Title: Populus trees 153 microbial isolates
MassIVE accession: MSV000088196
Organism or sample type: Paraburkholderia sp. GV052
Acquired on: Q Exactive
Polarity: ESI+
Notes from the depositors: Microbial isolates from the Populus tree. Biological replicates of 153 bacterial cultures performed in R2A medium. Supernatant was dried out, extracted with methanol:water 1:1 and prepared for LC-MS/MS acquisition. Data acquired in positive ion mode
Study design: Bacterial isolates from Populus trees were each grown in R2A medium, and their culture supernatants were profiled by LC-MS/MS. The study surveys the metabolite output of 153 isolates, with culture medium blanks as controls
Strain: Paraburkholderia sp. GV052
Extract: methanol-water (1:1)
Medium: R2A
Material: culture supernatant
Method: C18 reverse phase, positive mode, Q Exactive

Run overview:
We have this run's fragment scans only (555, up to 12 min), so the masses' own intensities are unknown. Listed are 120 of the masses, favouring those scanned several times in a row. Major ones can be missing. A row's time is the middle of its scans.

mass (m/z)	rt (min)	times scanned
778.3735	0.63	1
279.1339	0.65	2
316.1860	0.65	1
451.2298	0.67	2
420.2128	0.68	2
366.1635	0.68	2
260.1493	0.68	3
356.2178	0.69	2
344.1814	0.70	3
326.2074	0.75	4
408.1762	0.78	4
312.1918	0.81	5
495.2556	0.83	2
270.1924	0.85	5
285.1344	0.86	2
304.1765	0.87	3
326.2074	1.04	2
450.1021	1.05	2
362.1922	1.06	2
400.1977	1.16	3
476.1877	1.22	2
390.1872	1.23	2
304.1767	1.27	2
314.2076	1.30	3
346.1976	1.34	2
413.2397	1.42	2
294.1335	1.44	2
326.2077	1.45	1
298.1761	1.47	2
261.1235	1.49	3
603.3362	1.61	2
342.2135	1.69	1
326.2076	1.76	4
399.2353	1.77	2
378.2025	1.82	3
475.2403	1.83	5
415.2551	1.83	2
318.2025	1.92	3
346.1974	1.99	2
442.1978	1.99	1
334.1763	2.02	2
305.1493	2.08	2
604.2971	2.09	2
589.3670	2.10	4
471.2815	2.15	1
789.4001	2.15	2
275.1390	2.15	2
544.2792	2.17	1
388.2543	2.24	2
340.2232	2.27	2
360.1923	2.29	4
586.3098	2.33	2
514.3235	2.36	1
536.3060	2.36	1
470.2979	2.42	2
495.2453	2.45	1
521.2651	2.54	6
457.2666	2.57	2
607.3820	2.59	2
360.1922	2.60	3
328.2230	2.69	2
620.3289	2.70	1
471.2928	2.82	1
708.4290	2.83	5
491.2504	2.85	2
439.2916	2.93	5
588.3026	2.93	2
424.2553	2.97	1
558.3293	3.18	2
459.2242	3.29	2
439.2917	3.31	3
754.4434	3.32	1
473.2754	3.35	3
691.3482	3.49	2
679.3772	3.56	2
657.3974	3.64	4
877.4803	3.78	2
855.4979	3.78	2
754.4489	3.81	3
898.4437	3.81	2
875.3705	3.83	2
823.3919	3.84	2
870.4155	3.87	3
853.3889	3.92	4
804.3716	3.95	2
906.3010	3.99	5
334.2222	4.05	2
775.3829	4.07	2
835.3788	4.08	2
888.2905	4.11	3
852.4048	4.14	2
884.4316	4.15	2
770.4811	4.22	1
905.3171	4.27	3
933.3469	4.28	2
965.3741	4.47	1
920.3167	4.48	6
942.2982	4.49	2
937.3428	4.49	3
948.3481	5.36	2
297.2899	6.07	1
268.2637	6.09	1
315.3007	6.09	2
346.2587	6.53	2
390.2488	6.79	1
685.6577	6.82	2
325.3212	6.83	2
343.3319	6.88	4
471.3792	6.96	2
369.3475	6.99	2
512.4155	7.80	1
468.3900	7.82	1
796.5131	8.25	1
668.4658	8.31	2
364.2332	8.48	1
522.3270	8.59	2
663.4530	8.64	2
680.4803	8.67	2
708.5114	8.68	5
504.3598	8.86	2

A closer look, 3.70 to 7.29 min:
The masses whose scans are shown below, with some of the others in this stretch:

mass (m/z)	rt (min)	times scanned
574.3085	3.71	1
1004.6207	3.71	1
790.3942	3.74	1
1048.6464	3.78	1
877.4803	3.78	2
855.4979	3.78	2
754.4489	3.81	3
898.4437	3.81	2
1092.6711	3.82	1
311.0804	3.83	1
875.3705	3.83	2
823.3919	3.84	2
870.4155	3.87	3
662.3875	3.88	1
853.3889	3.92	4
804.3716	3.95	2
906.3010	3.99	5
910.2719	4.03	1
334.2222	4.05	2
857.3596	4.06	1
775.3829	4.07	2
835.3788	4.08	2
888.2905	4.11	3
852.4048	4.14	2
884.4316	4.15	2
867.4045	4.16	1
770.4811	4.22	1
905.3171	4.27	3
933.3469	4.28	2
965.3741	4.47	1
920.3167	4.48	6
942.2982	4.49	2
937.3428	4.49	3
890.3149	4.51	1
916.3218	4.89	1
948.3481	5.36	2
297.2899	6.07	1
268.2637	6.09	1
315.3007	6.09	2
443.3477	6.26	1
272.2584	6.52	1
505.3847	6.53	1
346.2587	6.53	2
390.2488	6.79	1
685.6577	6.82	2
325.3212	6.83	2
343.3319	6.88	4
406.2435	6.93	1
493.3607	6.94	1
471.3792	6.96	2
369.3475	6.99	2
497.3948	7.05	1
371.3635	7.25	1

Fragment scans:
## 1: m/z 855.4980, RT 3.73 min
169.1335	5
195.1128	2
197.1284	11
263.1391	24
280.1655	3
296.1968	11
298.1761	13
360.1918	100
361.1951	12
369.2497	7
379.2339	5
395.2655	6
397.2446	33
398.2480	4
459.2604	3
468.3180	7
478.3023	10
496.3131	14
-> Tentatively CC(C)C(NC(=O)C(NC(=O)C1CCCN1C(=O)C(N)C(C)O)C(C)C)C(=O)NC(C(=O)N1CCCC1C(=O)N1CCCC1C(=O)NC(Cc1ccccc1)C(=O)O)C(C)C or a related isomer (C43H66N8O10, [M+H]+). (p = 0.63).
Fragment ions:
- 169.1335 = C9H17N2O+
- 197.1284 = C10H17N2O2+
- 263.1391 = C14H19N2O3+
- 296.1968 = C15H26N3O3+
- 298.1761 = C14H24N3O4+
- 360.1918 = C19H26N3O4+

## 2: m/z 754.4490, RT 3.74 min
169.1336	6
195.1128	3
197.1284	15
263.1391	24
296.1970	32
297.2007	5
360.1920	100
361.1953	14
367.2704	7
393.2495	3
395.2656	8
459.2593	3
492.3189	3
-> Likely formula C39H59N7O8 ([M+H]+, ion C39H60N7O8+). (p = 0.88).
Possible structures for C39H59N7O8 [M+H]+ (probability):
- 12% CC(C)C(N)C(=O)N1CCCC1C(=O)NC(C(=O)NC(C(=O)N1CCCC1C(=O)N1CCCC1C(=O)NC(Cc1ccccc1)C(=O)O)C(C)C)C(C)C (in silico)
- 88% something else
Fragment ions:
- 169.1336 = C9H17N2O+
- 197.1284 = C10H17N2O2+
- 263.1391 = C14H19N2O3+
- 296.1970 = C15H26N3O3+

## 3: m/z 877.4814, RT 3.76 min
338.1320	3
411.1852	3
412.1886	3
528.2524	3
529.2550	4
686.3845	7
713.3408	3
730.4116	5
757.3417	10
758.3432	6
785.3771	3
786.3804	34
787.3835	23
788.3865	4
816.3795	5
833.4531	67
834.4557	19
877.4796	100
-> Elutes with scan 1, and the two masses fit one molecule, C43H66N8O10, as [M+H]+ there and [M+Na]+ here. That would make the ion C43H66N8NaO10+.
Fragment ions:
- 686.3845 = C32H53N7NaO8+ (loss of C11H13NO2)
- 713.3408 = C39H50N2NaO9+ (loss of C4H16N6O)
- 877.4796 = C43H66N8NaO10+ (precursor)

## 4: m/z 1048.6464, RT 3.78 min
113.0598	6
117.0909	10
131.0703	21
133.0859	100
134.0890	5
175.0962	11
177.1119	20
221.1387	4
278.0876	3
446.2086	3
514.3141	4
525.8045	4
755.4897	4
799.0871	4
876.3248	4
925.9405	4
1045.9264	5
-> Small ions: 133.0859 C6H13O3+, 131.0703 C6H11O3+, 117.0909 C6H13O2+, 113.0598 C6H9O2+. No formula scored well. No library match.

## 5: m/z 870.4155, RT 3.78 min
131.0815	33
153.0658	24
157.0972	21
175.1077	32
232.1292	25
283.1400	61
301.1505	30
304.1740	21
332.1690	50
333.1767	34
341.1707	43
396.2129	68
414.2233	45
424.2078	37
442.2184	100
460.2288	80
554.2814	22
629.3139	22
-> Small ions: 157.0972 C7H13N2O2+, 153.0658 C7H9N2O2+, 131.0815 C5H11N2O2+. No formula scored well. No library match.

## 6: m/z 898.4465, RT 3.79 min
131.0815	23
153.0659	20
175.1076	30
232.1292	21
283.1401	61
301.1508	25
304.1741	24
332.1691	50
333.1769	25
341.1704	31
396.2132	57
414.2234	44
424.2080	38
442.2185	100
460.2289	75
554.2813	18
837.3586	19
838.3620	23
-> Small ions: 153.0659 C7H9N2O2+, 131.0815 C5H11N2O2+. No formula scored well. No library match.

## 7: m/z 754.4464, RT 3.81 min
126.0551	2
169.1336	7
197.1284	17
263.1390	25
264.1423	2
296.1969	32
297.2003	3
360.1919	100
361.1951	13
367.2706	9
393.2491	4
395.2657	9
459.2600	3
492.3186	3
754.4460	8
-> Likely formula C39H59N7O8 ([M+H]+, ion C39H60N7O8+). (p = 0.89).
Possible structures for C39H59N7O8 [M+H]+ (probability):
- 12% CC(C)C(N)C(=O)N1CCCC1C(=O)NC(C(=O)NC(C(=O)N1CCCC1C(=O)N1CCCC1C(=O)NC(Cc1ccccc1)C(=O)O)C(C)C)C(C)C (in silico)
- 88% something else
Fragment ions:
- 169.1336 = C9H17N2O+
- 197.1284 = C10H17N2O2+
- 263.1390 = C14H19N2O3+
- 296.1969 = C15H26N3O3+
- 360.1919 = C19H26N3O4+
- 754.4460 = C39H60N7O8+ (precursor)

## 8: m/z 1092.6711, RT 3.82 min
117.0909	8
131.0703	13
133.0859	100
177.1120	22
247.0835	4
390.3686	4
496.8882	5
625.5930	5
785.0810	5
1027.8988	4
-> Small ions: 133.0859 C6H13O3+, 131.0703 C6H11O3+, 117.0909 C6H13O2+. No formula scored well. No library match.

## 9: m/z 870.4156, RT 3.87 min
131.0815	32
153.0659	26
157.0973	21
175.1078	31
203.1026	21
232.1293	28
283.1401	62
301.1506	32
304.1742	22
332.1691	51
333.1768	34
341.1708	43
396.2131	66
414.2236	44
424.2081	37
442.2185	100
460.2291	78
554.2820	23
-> Small ions: 157.0973 C7H13N2O2+, 153.0659 C7H9N2O2+, 131.0815 C5H11N2O2+. No formula scored well. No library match.

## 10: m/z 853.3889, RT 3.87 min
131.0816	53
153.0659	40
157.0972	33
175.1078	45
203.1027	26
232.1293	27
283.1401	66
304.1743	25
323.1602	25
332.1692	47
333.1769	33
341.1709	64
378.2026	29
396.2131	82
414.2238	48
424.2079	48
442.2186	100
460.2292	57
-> Ion formula probably C32H57N10O17+. (p = 0.67).
Possible structures for C32H56N10O17 [M+H]+ (probability):
- 16% Gramibactin B, CCCCCCCC(=O)NC(C(=O)NC(C(=O)NC(C(=O)NC(CCC[N+]([O-])=NO)C(=O)NCC(=O)NC(CCC[N+]([O-])=NO)C(=O)O)C(C)O)C(C)O)C(O)C(=O)O
- 84% something else
Fragment ions:
- 131.0816 = C5H11N2O2+
- 153.0659 = C7H9N2O2+
- 157.0972 = C7H13N2O2+
- 175.1078 = C7H15N2O3+
- 203.1027 = C8H15N2O4+
- 232.1293 = C9H18N3O4+
- 323.1602 = C16H23N2O5+
- 333.1769 = C13H25N4O6+
- 341.1709 = C16H25N2O6+

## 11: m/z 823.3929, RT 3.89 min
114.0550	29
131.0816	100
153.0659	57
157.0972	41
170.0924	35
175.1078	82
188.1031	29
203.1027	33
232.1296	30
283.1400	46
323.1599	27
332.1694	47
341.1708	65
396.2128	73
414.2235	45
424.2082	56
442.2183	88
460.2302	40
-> Small ions: 170.0924 C7H12N3O2+, 157.0972 C7H13N2O2+, 153.0659 C7H9N2O2+, 131.0816 C5H11N2O2+, 114.0550 C5H8NO2+. No formula scored well. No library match.

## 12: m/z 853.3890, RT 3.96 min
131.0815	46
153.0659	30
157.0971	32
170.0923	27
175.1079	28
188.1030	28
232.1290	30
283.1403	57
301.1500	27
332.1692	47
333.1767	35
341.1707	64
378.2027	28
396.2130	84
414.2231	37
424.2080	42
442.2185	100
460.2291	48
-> Ion formula probably C32H57N10O17+. (p = 0.67).
Possible structures for C32H56N10O17 [M+H]+ (probability):
- 16% Gramibactin B, CCCCCCCC(=O)NC(C(=O)NC(C(=O)NC(C(=O)NC(CCC[N+]([O-])=NO)C(=O)NCC(=O)NC(CCC[N+]([O-])=NO)C(=O)O)C(C)O)C(C)O)C(O)C(=O)O
- 84% something else
Fragment ions:
- 131.0815 = C5H11N2O2+
- 153.0659 = C7H9N2O2+
- 157.0971 = C7H13N2O2+
- 170.0923 = C7H12N3O2+
- 175.1079 = C7H15N2O3+
- 188.1030 = C7H14N3O3+
- 232.1290 = C9H18N3O4+
- 283.1403 = C12H19N4O4+
- 333.1767 = C13H25N4O6+
- 341.1707 = C16H25N2O6+

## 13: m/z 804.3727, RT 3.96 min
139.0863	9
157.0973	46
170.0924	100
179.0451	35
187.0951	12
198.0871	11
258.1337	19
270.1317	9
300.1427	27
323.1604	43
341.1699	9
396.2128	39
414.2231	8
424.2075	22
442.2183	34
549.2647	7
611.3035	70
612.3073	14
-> Small ions: 170.0924 C7H12N3O2+, 157.0973 C7H13N2O2+. No formula scored well. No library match.

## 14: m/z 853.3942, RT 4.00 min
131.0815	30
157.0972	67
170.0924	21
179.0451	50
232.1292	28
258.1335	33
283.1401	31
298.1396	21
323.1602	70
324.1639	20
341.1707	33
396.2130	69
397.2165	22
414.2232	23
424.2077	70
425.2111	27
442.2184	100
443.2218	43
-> Ion formula probably C32H57N10O17+. (p = 0.67).
Possible structures for C32H56N10O17 [M+H]+ (probability):
- 15% Gramibactin B, CCCCCCCC(=O)NC(C(=O)NC(C(=O)NC(C(=O)NC(CCC[N+]([O-])=NO)C(=O)NCC(=O)NC(CCC[N+]([O-])=NO)C(=O)O)C(C)O)C(C)O)C(O)C(=O)O
- 85% something else
Fragment ions:
- 131.0815 = C5H11N2O2+
- 157.0972 = C7H13N2O2+
- 170.0924 = C7H12N3O2+
- 179.0451 = C8H7N2O3+
- 232.1292 = C9H18N3O4+
- 258.1335 = C12H20NO5+
- 298.1396 = C13H20N3O5+
- 323.1602 = C16H23N2O5+
- 341.1707 = C16H25N2O6+
- 396.2130 = C19H30N3O6+

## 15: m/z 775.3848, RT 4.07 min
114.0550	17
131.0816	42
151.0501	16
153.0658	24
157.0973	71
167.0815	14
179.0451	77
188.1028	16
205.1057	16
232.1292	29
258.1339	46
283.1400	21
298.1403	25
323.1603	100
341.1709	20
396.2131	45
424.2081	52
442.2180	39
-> Small ions: 167.0815 C8H11N2O2+, 157.0973 C7H13N2O2+, 153.0658 C7H9N2O2+, 131.0816 C5H11N2O2+, 114.0550 C5H8NO2+. No formula scored well. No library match.

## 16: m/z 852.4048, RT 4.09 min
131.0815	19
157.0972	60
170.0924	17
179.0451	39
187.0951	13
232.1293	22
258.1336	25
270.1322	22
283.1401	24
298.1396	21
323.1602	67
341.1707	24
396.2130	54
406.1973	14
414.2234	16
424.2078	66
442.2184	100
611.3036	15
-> Small ions: 170.0924 C7H12N3O2+, 157.0972 C7H13N2O2+, 131.0815 C5H11N2O2+. No formula scored well. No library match.

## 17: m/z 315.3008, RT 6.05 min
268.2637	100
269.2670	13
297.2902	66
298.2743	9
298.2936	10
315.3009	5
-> Likely formula C18H38N2O2 ([M+H]+, ion C18H39N2O2+). (p = 0.73).
Fragment ions:
- 268.2637 = C17H34NO+ (loss of CH5NO)
- 297.2902 = C18H37N2O+ (loss of H2O)
- 298.2743 = C18H36NO2+ (loss of NH3)
- 315.3009 = C18H39N2O2+ (precursor)

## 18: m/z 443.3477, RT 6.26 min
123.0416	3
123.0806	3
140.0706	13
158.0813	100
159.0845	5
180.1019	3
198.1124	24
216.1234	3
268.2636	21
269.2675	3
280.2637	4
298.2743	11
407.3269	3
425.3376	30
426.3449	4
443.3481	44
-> Ion formula probably C24H47N2O5+. (p = 0.58).
Fragment ions:
- 140.0706 = C7H10NO2+
- 158.0813 = C7H12NO3+
- 198.1124 = C10H16NO3+
- 268.2636 = C17H34NO+ (loss of C7H13NO4)
- 298.2743 = C18H36NO2+ (loss of C6H11NO3)
- 425.3376 = C24H45N2O4+ (loss of H2O)
- 443.3481 = C24H47N2O5+ (precursor)

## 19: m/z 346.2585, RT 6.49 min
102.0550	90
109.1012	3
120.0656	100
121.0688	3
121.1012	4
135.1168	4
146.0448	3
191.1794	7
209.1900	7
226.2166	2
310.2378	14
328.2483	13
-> Likely formula C18H35NO5 ([M+H]+, ion C18H36NO5+). (p = 0.99).
Fragment ions:
- 102.0550 = C4H8NO2+
- 120.0656 = C4H10NO3+
- 121.1012 = C9H13+
- 209.1900 = C14H25O+ (loss of C4H11NO4)
- 310.2378 = C18H32NO3+ (loss of 2 H2O)
- 328.2483 = C18H34NO4+ (loss of H2O)

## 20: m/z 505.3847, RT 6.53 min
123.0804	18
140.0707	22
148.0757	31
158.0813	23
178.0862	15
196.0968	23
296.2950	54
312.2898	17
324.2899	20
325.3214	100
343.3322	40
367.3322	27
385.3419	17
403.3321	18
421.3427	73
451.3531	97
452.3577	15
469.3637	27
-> Likely formula C26H52N2O7 ([M+H]+, ion C26H53N2O7+). (p = 0.98).
Fragment ions:
- 123.0804 = C8H11O+
- 140.0707 = C7H10NO2+
- 148.0757 = C9H10NO+
- 158.0813 = C7H12NO3+
- 178.0862 = C10H12NO2+
- 196.0968 = C10H14NO3+
- 296.2950 = C19H38NO+
- 312.2898 = C19H38NO2+ (loss of C7H15NO5)
- 324.2899 = C20H38NO2+ (loss of C6H15NO5)
- 325.3214 = C20H41N2O+ (loss of C6H12O6)
- 343.3322 = C20H43N2O2+ (loss of C6H10O5)
- 367.3322 = C22H43N2O2+ (loss of C4H10O5)
- 385.3419 = C22H45N2O3+ (loss of C4H8O4)
- 403.3321 = C25H43N2O2+
- 421.3427 = C25H45N2O3+
- 451.3531 = C26H47N2O4+ (loss of 3 H2O)
- 469.3637 = C26H49N2O5+ (loss of 2 H2O)

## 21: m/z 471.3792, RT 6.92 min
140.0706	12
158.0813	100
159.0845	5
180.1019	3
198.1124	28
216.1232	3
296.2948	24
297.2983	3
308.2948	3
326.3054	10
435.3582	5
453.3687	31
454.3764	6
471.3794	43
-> Likely formula C26H50N2O5 ([M+H]+, ion C26H51N2O5+). (p = 0.77).
Fragment ions:
- 140.0706 = C7H10NO2+
- 158.0813 = C7H12NO3+
- 198.1124 = C10H16NO3+
- 296.2948 = C19H38NO+ (loss of C7H13NO4)
- 326.3054 = C20H40NO2+ (loss of C6H11NO3)
- 435.3582 = C26H47N2O3+ (loss of 2 H2O)
- 453.3687 = C26H49N2O4+ (loss of H2O)
- 471.3794 = C26H51N2O5+ (precursor)

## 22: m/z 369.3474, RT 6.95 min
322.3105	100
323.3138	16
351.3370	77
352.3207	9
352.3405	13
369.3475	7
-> Likely formula C22H44N2O2 ([M+H]+, ion C22H45N2O2+). (p = 0.95).
Fragment ions:
- 322.3105 = C21H40NO+ (loss of CH5NO)
- 351.3370 = C22H43N2O+ (loss of H2O)
- 352.3207 = C22H42NO2+ (loss of NH3)
- 369.3475 = C22H45N2O2+ (precursor)

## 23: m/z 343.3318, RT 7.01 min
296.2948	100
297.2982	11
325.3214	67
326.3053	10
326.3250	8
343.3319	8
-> Likely formula C20H42N2O2 ([M+H]+, ion C20H43N2O2+). (p = 0.98).
Fragment ions:
- 296.2948 = C19H38NO+ (loss of CH5NO)
- 325.3214 = C20H41N2O+ (loss of H2O)
- 326.3053 = C20H40NO2+ (loss of NH3)
- 343.3319 = C20H43N2O2+ (precursor)

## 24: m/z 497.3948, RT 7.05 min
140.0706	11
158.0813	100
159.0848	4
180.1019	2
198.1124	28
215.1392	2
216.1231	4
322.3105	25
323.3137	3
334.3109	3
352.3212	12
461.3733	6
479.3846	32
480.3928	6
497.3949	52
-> Likely formula C28H52N2O5 ([M+H]+, ion C28H53N2O5+). (p = 0.74).
Fragment ions:
- 140.0706 = C7H10NO2+
- 158.0813 = C7H12NO3+
- 198.1124 = C10H16NO3+
- 322.3105 = C21H40NO+ (loss of C7H13NO4)
- 352.3212 = C22H42NO2+ (loss of C6H11NO3)
- 461.3733 = C28H49N2O3+ (loss of 2 H2O)
- 479.3846 = C28H51N2O4+ (loss of H2O)
- 497.3949 = C28H53N2O5+ (precursor)

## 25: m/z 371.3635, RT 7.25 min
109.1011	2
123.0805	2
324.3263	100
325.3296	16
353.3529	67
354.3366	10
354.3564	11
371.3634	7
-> Likely formula C22H46N2O2 ([M+H]+, ion C22H47N2O2+). (p = 0.98).
Fragment ions:
- 324.3263 = C21H42NO+ (loss of CH5NO)
- 353.3529 = C22H45N2O+ (loss of H2O)
- 354.3366 = C22H44NO2+ (loss of NH3)
- 371.3634 = C22H47N2O2+ (precursor)

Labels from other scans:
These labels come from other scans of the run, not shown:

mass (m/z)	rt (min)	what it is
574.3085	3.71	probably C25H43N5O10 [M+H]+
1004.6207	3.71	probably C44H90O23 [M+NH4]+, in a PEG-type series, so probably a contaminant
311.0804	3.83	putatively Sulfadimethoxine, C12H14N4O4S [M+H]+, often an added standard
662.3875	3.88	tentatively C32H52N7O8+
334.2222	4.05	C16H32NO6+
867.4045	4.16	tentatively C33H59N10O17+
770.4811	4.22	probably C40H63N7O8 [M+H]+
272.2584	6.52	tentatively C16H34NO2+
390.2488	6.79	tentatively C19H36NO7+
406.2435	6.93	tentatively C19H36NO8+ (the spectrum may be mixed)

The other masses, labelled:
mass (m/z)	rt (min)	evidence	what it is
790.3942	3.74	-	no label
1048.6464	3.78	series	likely a PEG-type polymer or detergent, in a series 44.026 Da apart in neutral mass
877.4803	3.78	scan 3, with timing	probably [M+Na]+ of the molecule that gives 855.4979 (C43H66N8O10)
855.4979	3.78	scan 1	tentatively CC(C)C(NC(=O)C(NC(=O)C1CCCN1C(=O)C(N)C(C)O)C(C)C)C(=O)NC(C(=O)N1CCCC1C(=O)N1CCCC1C(=O)NC(Cc1ccccc1)C(=O)O)C(C)C or an isomer, C43H66N8O10 [M+H]+
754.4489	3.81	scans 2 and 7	probably C39H59N7O8 [M+H]+
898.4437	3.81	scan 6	no label
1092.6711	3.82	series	likely a PEG-type polymer or detergent, in a series 44.026 Da apart in neutral mass
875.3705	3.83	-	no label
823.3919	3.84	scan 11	no label
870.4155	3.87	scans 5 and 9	no label
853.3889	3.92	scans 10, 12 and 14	tentatively C32H57N10O17+
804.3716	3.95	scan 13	no label
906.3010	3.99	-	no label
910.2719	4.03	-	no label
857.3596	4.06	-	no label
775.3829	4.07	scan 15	no label
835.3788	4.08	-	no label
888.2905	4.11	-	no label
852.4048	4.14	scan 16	no label
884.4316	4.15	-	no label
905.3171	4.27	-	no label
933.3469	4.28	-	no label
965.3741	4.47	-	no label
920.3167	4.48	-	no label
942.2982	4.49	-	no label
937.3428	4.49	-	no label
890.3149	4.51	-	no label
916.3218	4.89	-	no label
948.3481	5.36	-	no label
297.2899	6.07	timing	probably [M+H-H2O]+ of the molecule that gives 315.3007 (C18H38N2O2)
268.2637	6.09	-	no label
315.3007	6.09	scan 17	probably C18H38N2O2 [M+H]+
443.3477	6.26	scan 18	tentatively C24H47N2O5+
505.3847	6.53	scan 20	probably C26H52N2O7 [M+H]+
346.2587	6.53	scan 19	probably C18H35NO5 [M+H]+
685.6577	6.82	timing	probably [2M+H]+ of the molecule that gives 343.3319 (C20H42N2O2)
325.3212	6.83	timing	probably [M+H-H2O]+ of the molecule that gives 343.3319 (C20H42N2O2)
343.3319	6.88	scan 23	probably C20H42N2O2 [M+H]+
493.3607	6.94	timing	probably [M+Na]+ of the molecule that gives 471.3792 (C26H50N2O5)
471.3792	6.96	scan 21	probably C26H50N2O5 [M+H]+
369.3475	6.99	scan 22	probably C22H44N2O2 [M+H]+
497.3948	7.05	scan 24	probably C28H52N2O5 [M+H]+
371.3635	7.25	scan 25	probably C22H46N2O2 [M+H]+

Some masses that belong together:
- At 3.78 min, 2 masses probably come from one molecule, tentatively CC(C)C(NC(=O)C(NC(=O)C1CCCN1C(=O)C(N)C(C)O)C(C)C)C(=O)NC(C(=O)N1CCCC1C(=O)N1CCCC1C(=O)NC(Cc1ccccc1)C(=O)O)C(C)C or an isomer (C43H66N8O10): 855.4979 [M+H]+ and 877.4803 [M+Na]+.
- At 6.09 min, 2 masses probably come from one molecule, C18H38N2O2: 315.3007 [M+H]+ and 297.2899 [M+H-H2O]+.
- At 6.88 min, 3 masses probably come from one molecule, C20H42N2O2: 343.3319 [M+H]+, 325.3212 [M+H-H2O]+ and 685.6577 [2M+H]+.
- At 6.96 min, 2 masses probably come from one molecule, C26H50N2O5: 471.3792 [M+H]+ and 493.3607 [M+Na]+.